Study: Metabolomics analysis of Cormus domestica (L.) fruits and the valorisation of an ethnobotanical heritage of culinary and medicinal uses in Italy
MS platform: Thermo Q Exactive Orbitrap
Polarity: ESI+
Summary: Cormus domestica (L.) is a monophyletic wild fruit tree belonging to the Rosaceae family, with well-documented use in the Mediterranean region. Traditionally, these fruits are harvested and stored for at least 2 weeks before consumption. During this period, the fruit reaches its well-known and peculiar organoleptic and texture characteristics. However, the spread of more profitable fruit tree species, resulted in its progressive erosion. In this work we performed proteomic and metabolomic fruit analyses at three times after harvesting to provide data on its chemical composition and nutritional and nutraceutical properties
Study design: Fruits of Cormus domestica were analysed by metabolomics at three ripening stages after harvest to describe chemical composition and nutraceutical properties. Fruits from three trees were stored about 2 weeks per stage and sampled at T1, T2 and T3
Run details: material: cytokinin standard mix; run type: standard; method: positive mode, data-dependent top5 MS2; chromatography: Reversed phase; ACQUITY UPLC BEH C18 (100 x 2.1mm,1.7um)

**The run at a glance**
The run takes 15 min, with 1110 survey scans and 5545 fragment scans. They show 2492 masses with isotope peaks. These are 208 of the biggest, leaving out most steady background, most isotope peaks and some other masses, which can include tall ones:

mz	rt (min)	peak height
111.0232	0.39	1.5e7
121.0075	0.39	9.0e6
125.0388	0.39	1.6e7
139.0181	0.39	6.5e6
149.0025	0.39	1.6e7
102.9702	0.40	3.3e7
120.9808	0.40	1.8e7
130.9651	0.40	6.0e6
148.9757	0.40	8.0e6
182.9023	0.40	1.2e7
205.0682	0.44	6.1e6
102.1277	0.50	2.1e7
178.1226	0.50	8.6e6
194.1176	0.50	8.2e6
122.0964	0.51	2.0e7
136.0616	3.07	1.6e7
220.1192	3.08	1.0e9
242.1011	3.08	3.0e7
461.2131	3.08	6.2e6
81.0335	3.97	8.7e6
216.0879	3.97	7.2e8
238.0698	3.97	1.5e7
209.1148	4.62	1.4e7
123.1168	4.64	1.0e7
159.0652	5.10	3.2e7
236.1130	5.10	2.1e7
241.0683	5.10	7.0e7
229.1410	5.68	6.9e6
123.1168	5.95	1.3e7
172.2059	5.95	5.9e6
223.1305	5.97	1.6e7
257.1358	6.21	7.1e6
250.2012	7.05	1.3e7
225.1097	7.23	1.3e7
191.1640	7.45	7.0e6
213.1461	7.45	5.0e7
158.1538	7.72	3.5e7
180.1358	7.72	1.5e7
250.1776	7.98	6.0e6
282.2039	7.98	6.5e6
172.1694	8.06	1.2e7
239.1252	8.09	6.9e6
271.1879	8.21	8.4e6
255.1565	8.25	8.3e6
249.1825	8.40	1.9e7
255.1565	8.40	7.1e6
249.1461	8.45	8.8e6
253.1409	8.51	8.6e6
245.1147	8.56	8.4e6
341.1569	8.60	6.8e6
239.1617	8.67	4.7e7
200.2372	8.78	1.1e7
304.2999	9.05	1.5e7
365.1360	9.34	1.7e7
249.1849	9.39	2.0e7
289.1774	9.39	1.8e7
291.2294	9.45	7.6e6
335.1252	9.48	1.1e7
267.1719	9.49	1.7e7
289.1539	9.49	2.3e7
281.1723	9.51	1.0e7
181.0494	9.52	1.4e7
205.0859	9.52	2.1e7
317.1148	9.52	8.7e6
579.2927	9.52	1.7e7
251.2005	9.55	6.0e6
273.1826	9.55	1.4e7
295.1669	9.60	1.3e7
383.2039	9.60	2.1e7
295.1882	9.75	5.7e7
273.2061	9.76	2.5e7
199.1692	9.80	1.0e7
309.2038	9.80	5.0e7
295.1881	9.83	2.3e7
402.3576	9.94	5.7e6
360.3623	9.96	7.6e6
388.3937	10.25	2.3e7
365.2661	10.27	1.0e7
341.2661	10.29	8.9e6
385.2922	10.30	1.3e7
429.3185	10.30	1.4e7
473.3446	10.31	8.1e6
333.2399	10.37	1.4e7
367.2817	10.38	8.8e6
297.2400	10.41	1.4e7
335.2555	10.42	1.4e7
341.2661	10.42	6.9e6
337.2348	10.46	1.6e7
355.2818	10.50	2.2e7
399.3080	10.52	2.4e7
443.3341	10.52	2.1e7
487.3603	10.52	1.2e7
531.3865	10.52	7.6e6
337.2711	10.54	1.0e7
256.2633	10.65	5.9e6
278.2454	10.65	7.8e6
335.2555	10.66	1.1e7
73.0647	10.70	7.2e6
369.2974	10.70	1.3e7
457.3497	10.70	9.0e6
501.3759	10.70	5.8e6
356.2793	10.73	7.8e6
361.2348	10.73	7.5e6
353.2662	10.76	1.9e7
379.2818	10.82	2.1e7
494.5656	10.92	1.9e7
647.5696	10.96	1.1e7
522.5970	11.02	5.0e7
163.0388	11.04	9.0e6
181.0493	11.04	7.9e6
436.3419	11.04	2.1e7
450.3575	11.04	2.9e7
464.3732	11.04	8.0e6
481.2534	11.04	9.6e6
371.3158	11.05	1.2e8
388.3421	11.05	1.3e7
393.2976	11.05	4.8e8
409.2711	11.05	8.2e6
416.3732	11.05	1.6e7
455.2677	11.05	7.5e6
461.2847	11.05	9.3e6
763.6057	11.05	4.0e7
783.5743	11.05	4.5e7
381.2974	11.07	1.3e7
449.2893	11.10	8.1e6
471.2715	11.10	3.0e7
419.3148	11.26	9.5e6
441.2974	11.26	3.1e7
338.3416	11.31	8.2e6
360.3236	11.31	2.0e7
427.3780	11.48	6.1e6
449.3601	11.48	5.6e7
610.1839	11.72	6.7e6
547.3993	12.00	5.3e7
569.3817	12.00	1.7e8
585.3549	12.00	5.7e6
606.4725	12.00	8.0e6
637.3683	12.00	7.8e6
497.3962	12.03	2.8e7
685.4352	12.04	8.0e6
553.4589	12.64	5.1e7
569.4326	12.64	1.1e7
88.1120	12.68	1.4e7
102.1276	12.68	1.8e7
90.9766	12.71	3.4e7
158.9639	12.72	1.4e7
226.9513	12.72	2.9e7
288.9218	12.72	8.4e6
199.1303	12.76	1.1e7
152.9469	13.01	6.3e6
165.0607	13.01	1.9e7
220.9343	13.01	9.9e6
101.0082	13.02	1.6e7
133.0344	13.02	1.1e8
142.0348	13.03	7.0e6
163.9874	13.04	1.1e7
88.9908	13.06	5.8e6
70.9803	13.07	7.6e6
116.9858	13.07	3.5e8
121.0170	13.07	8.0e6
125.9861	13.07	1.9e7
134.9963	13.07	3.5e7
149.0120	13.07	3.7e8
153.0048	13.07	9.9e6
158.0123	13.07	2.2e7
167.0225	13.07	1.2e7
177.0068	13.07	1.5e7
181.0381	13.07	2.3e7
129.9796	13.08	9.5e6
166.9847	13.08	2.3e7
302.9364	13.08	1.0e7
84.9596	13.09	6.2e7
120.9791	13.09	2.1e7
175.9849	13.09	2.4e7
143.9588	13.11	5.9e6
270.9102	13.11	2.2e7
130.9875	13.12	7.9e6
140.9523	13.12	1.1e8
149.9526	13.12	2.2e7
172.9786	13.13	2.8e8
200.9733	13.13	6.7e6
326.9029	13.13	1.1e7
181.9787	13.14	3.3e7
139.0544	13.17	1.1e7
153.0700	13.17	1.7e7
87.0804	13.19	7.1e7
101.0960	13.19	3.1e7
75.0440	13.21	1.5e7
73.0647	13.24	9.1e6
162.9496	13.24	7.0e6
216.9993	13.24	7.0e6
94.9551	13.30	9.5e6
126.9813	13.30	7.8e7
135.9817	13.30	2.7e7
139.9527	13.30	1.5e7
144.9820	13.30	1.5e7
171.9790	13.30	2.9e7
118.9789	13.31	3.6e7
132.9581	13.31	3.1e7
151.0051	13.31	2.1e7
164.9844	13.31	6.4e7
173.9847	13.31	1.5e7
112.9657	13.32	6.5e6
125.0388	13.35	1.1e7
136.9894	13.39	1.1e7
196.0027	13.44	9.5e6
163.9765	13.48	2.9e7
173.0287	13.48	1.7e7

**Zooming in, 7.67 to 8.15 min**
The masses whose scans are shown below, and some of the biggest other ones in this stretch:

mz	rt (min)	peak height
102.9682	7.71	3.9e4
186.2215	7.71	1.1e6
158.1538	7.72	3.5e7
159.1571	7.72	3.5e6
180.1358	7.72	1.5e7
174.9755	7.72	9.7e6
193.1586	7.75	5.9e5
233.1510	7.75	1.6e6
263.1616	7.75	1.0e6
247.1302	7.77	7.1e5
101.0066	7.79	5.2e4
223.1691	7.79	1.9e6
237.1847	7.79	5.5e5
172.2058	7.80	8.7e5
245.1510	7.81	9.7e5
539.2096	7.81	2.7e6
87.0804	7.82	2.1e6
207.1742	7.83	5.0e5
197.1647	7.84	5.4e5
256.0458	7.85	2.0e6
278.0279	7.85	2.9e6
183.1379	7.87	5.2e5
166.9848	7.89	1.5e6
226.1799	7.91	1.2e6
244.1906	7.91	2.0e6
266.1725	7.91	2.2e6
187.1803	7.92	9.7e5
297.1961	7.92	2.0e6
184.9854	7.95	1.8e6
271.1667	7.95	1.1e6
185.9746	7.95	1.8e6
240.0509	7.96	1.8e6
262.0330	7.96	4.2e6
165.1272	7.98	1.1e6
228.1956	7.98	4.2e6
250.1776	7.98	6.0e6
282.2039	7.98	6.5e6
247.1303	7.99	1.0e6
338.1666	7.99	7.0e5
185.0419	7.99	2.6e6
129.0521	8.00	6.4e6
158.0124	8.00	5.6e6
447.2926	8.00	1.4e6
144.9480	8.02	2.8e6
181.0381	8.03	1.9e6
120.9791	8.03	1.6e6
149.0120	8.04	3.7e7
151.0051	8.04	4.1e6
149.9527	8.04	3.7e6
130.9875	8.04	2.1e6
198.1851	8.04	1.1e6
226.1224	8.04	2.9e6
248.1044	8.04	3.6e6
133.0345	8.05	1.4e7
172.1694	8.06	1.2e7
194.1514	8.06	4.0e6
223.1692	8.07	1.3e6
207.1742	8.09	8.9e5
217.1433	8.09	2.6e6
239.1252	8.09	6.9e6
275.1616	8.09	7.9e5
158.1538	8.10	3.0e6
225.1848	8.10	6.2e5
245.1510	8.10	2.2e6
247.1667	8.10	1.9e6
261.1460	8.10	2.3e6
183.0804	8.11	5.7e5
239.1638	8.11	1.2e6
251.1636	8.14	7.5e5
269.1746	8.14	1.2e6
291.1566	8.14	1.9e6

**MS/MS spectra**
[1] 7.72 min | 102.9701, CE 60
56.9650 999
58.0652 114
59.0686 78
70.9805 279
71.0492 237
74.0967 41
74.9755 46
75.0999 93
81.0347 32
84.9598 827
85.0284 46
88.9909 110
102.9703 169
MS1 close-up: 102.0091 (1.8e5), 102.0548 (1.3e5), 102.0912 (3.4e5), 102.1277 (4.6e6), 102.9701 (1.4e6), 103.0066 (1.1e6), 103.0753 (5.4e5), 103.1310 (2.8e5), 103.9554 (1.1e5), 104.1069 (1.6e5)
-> Likely calcium adduct ion: CaCH3O3+. The spectrum may be mixed.

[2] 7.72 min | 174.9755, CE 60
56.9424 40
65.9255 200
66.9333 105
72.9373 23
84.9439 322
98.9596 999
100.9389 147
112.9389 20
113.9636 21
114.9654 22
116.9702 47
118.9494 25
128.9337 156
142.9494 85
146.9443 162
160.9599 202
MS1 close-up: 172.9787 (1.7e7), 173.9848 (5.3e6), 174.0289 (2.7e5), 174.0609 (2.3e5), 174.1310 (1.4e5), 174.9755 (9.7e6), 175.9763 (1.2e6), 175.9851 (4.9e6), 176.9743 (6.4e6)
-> Likely inorganic or metal-containing ion.

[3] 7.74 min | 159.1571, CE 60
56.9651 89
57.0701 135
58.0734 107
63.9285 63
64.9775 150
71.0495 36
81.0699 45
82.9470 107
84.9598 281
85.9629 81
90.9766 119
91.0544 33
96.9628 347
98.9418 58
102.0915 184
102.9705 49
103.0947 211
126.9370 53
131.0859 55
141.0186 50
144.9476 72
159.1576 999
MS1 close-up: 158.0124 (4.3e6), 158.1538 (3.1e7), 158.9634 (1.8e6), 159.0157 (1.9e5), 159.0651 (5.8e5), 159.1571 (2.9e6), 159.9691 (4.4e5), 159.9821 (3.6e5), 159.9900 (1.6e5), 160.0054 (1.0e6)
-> Mass differences fit C4H8 to 103.0947. No formula scored well. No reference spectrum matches. The spectrum may be mixed.

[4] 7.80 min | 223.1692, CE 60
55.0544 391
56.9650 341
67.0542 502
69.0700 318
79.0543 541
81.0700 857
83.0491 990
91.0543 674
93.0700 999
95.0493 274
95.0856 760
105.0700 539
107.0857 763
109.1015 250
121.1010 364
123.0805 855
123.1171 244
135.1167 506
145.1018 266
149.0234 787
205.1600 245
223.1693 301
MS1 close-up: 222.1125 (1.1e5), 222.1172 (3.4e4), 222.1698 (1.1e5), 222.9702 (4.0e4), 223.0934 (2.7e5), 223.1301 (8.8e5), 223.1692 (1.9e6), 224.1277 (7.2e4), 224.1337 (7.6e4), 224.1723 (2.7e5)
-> The ion is C14H23O2+.
Peak assignments:
m/z 223.1693 C14H23O2+ precursor
m/z 145.1018 C11H13+
m/z 135.1167 C10H15+
m/z 123.1171 C9H15+
m/z 123.0805 C8H11O+
m/z 121.1010 C9H13+
m/z 109.1015 C8H13+
m/z 107.0857 C8H11+
m/z 105.0700 C8H9+
m/z 95.0856 C7H11+
m/z 95.0493 C6H7O+
m/z 93.0700 C7H9+
m/z 91.0543 C7H7+
m/z 83.0491 C5H7O+
m/z 81.0700 C6H9+
m/z 79.0543 C6H7+
m/z 69.0700 C5H9+
m/z 67.0542 C5H7+
m/z 55.0544 C4H7+

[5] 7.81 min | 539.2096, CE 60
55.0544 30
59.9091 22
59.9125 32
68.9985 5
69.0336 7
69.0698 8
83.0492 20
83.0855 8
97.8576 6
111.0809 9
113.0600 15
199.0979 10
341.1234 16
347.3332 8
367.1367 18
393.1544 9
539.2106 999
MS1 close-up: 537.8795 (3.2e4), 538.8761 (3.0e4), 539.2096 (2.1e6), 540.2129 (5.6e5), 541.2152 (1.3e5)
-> No formula scored well. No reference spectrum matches.

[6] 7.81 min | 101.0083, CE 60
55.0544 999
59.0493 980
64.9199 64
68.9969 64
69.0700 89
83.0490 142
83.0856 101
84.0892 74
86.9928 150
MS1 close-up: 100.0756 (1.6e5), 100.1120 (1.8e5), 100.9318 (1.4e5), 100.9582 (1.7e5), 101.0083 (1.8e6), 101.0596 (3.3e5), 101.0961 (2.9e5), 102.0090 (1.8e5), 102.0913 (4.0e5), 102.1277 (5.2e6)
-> No formula scored well. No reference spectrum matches.

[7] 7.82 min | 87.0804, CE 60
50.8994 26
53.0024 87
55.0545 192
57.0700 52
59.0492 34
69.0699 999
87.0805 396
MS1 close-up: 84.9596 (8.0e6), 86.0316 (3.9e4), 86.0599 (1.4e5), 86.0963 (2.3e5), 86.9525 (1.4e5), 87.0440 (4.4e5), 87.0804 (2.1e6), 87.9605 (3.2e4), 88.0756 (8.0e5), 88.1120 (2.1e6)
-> Ion C5H11O+, likely [M+H]+ of C5H10O; structure open.
Peak assignments:
m/z 87.0805 C5H11O+ precursor
m/z 69.0699 C5H9+
m/z 57.0700 C4H9+
m/z 55.0545 C4H7+
Chance of each structure for C5H10O [M+H]+:
Cyclopentanol, OC1CCCC1 (0.25)
2-Methyltetrahydrofuran, CC1CCCO1 (0.05)
Isoprenol, C=C(C)CCO (0.04)
Tetrahydropyran, C1CCOCC1 (0.03)
none of these (0.63)

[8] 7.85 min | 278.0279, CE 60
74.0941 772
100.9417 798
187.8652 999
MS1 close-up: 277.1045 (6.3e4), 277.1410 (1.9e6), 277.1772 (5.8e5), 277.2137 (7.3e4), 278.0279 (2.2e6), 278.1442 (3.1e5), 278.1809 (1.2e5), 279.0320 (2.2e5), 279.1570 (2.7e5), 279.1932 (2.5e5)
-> The ion is C11H13NNaO2S2+. This ion alone may not settle the call.

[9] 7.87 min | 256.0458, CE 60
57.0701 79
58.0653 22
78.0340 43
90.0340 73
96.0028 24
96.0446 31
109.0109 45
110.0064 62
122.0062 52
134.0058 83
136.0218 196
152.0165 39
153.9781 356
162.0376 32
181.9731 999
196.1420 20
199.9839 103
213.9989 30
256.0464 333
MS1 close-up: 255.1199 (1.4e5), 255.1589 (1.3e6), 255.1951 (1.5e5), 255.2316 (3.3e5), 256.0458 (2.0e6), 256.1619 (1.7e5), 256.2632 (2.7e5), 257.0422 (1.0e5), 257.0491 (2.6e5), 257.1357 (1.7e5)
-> Ion C11H14NO2S2+, likely [M+H]+ of C11H13NO2S2; structure open. Likely class: Benzothiazoles.
Peak assignments:
m/z 256.0464 C11H14NO2S2+ precursor
m/z 199.9839 C7H6NO2S2+
m/z 181.9731 C7H4NOS2+
m/z 153.9781 C6H4NS2+
m/z 136.0218 C7H6NS+
m/z 134.0058 C7H4NS+
m/z 122.0062 C6H4NS+
m/z 110.0064 C5H4NS+
m/z 109.0109 C6H5S+
m/z 90.0340 C6H4N+
m/z 78.0340 C5H4N+
m/z 57.0701 C4H9+
Chance of each structure for C11H13NO2S2 [M+H]+:
2-butylsulfonyl-1,3-benzothiazole, CCCCS(=O)(=O)c1nc2ccccc2s1 (0.06)
2-(2-methylpropylsulfonyl)-1,3-benzothiazole, CC(C)CS(=O)(=O)c1nc2ccccc2s1 (0.05)
none of these (0.89)

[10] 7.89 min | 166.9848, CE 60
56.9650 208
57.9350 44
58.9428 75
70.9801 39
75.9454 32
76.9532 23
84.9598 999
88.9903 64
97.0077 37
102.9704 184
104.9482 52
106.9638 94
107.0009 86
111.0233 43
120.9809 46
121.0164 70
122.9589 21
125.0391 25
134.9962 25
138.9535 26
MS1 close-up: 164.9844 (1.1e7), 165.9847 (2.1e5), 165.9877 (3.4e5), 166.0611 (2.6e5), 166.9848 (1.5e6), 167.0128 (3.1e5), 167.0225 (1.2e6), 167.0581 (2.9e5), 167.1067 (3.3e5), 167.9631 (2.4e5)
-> Likely inorganic or metal-containing ion. The spectrum may be mixed.

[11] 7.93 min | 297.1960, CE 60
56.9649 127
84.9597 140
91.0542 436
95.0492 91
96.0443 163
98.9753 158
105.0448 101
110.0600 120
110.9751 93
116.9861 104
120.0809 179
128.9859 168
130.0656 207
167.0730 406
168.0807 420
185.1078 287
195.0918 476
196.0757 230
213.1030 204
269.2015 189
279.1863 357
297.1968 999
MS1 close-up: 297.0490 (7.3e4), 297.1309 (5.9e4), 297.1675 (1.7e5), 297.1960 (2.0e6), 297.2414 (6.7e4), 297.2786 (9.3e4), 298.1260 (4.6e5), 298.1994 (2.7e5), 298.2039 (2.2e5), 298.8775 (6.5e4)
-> Best ion formula, uncertain: C19H25N2O+.
Peak assignments:
m/z 297.1968 C19H25N2O+ precursor
m/z 279.1863 C19H23N2+
m/z 269.2015 C18H25N2+
m/z 213.1030 C13H13N2O+
m/z 196.0757 C13H10NO+
m/z 195.0918 C13H11N2+
m/z 185.1078 C12H13N2+
m/z 168.0807 C12H10N+
m/z 167.0730 C12H9N+•
m/z 130.0656 C9H8N+
m/z 120.0809 C8H10N+
m/z 110.0600 C6H8NO+
m/z 105.0448 C6H5N2+
m/z 96.0443 C5H6NO+
m/z 95.0492 C6H7O+
m/z 91.0542 C7H7+
Chance of each structure for C19H24N2O [M+H]+:
Cinchotine, CCC1CN2CCC1CC2C(O)c1ccnc2ccccc12 (0.46)
none of these (0.54)

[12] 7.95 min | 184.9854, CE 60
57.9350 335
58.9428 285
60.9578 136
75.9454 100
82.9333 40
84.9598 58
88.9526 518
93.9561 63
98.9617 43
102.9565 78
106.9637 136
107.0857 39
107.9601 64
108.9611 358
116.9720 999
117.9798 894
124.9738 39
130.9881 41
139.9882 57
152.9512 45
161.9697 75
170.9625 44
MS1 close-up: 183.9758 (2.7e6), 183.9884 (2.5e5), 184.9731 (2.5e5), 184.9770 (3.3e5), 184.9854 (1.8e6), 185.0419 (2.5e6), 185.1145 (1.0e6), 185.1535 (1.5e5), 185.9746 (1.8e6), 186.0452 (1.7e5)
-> Likely inorganic or metal-containing ion. The spectrum may be mixed.

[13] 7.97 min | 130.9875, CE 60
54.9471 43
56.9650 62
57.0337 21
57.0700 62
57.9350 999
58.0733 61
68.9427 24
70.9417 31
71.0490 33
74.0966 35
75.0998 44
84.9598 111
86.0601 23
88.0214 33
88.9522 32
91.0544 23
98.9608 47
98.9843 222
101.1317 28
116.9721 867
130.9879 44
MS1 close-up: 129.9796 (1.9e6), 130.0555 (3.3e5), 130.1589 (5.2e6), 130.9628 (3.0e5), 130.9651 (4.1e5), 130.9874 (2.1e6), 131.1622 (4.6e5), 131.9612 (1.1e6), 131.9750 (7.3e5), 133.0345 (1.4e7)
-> Likely inorganic or metal-containing ion.

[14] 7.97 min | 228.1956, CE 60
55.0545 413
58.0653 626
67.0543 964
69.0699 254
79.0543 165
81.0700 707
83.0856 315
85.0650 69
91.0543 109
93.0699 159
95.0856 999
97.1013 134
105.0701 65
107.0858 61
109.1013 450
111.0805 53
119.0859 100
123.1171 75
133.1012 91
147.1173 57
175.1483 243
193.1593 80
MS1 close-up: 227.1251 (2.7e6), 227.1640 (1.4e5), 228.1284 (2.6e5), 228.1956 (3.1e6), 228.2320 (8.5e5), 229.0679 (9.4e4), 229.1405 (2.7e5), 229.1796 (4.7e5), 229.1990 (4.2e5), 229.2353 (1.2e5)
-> The ion is C13H26NO2+.
Peak assignments:
m/z 193.1593 C13H21O+
m/z 175.1483 C13H19+
m/z 147.1173 C11H15+
m/z 133.1012 C10H13+
m/z 123.1171 C9H15+
m/z 119.0859 C9H11+
m/z 111.0805 C7H11O+
m/z 109.1013 C8H13+
m/z 107.0858 C8H11+
m/z 105.0701 C8H9+
m/z 97.1013 C7H13+
m/z 95.0856 C7H11+
m/z 93.0699 C7H9+
m/z 91.0543 C7H7+
m/z 85.0650 C5H9O+
m/z 83.0856 C6H11+
m/z 81.0700 C6H9+
m/z 79.0543 C6H7+
m/z 69.0699 C5H9+
m/z 67.0543 C5H7+
m/z 58.0653 C3H8N+
m/z 55.0545 C4H7+

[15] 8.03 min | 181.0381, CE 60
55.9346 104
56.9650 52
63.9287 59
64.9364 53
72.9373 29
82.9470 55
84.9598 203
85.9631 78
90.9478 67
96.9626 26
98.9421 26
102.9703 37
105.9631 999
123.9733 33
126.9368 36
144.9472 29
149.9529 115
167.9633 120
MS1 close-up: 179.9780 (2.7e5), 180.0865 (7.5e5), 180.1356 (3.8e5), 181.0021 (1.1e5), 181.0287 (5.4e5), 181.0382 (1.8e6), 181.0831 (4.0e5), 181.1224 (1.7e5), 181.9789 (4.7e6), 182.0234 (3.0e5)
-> Likely inorganic or metal-containing ion.

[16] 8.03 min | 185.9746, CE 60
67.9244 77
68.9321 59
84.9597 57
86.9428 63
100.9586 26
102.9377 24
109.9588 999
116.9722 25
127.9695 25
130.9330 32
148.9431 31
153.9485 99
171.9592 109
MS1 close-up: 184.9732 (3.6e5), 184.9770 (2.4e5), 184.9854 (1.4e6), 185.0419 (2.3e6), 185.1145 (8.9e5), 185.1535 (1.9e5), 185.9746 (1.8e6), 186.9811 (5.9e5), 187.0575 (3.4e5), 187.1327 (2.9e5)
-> Likely inorganic or metal-containing ion.

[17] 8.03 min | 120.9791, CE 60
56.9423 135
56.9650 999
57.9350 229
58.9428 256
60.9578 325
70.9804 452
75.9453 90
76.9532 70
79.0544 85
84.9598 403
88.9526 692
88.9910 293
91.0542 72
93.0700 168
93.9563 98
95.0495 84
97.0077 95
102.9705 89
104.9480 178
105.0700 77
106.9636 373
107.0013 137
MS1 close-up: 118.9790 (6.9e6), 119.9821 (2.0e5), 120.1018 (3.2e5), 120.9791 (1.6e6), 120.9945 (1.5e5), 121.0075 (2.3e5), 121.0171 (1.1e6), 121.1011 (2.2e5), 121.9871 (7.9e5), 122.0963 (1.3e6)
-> Likely inorganic or metal-containing ion. The spectrum may be mixed.

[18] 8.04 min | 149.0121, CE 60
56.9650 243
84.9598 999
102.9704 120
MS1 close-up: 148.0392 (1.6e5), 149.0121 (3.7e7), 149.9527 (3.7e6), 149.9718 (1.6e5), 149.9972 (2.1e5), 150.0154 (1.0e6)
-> Likely calcium adduct ion: CaC3H9O4+.

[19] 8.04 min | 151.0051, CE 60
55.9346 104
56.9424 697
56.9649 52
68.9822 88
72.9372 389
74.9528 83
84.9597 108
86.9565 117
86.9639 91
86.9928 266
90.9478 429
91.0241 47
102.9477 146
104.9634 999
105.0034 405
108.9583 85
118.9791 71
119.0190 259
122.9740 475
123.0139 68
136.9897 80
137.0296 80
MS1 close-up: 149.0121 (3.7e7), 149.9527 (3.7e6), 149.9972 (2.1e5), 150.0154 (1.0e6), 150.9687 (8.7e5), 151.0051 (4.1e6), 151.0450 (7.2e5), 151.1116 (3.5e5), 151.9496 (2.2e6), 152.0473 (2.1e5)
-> Likely inorganic or metal-containing ion.

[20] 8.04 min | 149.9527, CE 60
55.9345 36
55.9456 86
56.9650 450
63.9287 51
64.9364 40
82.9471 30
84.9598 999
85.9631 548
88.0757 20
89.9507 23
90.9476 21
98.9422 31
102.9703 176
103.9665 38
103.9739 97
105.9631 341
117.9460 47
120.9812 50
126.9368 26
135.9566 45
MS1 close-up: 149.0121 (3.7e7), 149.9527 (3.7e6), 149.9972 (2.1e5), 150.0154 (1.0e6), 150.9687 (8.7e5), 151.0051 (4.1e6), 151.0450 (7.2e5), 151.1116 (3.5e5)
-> Likely inorganic or metal-containing ion.

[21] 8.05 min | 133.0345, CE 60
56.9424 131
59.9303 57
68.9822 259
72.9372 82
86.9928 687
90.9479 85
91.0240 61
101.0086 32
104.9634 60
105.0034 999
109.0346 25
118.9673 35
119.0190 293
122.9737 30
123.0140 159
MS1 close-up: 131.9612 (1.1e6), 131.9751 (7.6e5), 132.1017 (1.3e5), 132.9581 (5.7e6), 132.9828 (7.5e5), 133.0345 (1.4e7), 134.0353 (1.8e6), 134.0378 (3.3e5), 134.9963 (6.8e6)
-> Likely magnesium adduct ion: MgC3H9O4+.

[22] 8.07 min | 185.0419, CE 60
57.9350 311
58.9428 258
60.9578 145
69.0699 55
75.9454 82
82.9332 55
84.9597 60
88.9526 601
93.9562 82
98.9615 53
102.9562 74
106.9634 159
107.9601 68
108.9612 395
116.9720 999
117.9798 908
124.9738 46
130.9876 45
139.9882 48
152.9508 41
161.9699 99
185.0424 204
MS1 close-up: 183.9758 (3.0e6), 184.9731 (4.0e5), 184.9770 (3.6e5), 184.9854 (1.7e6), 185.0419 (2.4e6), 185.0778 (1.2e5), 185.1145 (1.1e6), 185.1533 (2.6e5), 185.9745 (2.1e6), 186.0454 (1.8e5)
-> Likely inorganic or metal-containing ion. The spectrum may be mixed.

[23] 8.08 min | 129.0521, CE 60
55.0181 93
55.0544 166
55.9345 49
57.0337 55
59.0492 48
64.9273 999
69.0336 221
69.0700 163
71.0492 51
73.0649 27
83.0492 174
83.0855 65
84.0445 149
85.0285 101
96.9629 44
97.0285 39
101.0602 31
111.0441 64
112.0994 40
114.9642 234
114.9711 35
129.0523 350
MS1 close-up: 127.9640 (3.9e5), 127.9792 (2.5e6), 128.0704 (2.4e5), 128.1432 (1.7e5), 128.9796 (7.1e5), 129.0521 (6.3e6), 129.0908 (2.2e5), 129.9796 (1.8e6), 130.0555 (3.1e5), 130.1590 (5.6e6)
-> Ion C4H10NaO3+, likely [M+Na]+ of C4H10O3; structure open. Much of the strong signal is not assigned to this ion.

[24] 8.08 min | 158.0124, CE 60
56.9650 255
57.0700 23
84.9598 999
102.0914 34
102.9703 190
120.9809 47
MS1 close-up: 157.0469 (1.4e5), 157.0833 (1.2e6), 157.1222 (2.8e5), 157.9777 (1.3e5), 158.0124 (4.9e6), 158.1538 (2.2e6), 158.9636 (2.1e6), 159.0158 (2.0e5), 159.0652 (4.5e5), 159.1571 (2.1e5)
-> Likely inorganic or metal-containing ion.

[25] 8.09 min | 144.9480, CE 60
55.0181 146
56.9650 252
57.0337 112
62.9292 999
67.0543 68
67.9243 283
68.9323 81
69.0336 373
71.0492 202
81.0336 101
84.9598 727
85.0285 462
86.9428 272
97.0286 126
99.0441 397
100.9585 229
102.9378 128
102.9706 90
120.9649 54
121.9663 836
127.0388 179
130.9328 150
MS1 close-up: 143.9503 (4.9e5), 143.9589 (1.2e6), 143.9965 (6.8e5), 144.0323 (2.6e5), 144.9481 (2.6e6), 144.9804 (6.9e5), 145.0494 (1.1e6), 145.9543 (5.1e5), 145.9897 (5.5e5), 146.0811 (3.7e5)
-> Likely inorganic or metal-containing ion.

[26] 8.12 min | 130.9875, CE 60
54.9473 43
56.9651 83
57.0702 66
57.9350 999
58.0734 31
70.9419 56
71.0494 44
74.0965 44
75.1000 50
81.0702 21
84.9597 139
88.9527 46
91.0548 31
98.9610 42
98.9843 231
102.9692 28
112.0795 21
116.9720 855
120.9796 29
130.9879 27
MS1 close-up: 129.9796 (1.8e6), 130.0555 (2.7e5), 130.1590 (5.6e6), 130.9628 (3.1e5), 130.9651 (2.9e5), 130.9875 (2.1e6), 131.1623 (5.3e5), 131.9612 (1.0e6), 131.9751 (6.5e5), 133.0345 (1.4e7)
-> Likely inorganic or metal-containing ion.

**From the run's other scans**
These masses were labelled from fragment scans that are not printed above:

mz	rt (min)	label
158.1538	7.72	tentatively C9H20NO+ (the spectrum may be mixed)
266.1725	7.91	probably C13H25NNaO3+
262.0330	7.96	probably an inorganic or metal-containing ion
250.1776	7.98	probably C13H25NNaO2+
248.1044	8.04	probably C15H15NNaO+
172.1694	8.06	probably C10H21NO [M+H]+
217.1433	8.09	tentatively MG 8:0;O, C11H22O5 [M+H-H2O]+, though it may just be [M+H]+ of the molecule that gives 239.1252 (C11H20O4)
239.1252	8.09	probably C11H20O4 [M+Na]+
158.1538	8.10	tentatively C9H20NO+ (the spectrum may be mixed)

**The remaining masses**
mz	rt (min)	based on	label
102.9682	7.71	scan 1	probably a calcium adduct ion
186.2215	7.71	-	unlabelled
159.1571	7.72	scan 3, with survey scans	probably an isotope peak of 158.1538
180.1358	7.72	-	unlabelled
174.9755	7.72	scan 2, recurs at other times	probably an inorganic or metal-containing ion (perhaps background, or a peak's tail)
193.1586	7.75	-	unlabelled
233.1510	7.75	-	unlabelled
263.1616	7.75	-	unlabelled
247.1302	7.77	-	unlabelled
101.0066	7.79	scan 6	unlabelled
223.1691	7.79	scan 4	C14H23O2+
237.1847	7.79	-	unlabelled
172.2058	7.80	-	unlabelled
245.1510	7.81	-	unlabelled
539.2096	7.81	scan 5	unlabelled
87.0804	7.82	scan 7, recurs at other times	probably C5H10O [M+H]+ (perhaps background, or a peak's tail)
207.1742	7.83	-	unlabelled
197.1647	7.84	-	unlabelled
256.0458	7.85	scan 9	probably C11H13NO2S2 [M+H]+
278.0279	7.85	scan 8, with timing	probably [M+Na]+ of the molecule that gives 256.0458 (C11H13NO2S2)
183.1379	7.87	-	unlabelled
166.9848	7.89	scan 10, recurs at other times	probably an inorganic or metal-containing ion (perhaps background, or a peak's tail)
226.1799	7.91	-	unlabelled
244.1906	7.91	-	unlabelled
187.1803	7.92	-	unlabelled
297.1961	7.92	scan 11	tentatively C19H25N2O+
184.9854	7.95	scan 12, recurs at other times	probably an inorganic or metal-containing ion (perhaps background, or a peak's tail)
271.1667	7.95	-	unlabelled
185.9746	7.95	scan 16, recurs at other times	probably an inorganic or metal-containing ion (perhaps background, or a peak's tail)
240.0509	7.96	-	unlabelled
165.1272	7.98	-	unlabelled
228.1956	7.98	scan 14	C13H26NO2+
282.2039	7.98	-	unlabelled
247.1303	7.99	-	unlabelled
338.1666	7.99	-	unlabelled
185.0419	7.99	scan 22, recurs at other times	probably an inorganic or metal-containing ion (perhaps background, or a peak's tail)
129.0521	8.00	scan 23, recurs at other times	probably C4H10O3 [M+Na]+ (the spectrum may be mixed) (perhaps background, or a peak's tail)
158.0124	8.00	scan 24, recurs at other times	probably an inorganic or metal-containing ion (perhaps background, or a peak's tail)
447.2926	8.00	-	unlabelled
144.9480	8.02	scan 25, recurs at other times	probably an inorganic or metal-containing ion (perhaps background, or a peak's tail)
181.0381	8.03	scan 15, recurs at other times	probably an inorganic or metal-containing ion (perhaps background, or a peak's tail)
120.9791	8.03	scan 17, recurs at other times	probably an inorganic or metal-containing ion (perhaps background, or a peak's tail)
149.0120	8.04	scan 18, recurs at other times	probably a calcium adduct ion (perhaps background, or a peak's tail)
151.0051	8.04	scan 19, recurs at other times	probably an inorganic or metal-containing ion (perhaps background, or a peak's tail)
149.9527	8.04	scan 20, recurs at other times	probably an inorganic or metal-containing ion (perhaps background, or a peak's tail)
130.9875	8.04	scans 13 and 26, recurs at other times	probably an inorganic or metal-containing ion (perhaps background, or a peak's tail)
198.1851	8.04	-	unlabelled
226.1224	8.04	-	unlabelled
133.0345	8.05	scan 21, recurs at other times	probably a magnesium adduct ion (perhaps background, or a peak's tail)
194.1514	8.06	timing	probably [M+Na]+ of the molecule that gives 172.1694 (C10H21NO)
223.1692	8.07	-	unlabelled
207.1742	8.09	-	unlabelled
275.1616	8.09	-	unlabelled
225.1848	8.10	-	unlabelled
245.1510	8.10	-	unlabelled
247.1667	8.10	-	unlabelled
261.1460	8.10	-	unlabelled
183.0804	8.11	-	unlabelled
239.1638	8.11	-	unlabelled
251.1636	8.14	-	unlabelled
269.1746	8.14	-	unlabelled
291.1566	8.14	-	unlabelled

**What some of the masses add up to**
- At 7.85 min, 2 masses probably come from one molecule, C11H13NO2S2: 256.0458 [M+H]+ and 278.0279 [M+Na]+.
- At 8.06 min, 2 masses probably come from one molecule, C10H21NO: 172.1694 [M+H]+ and 194.1514 [M+Na]+.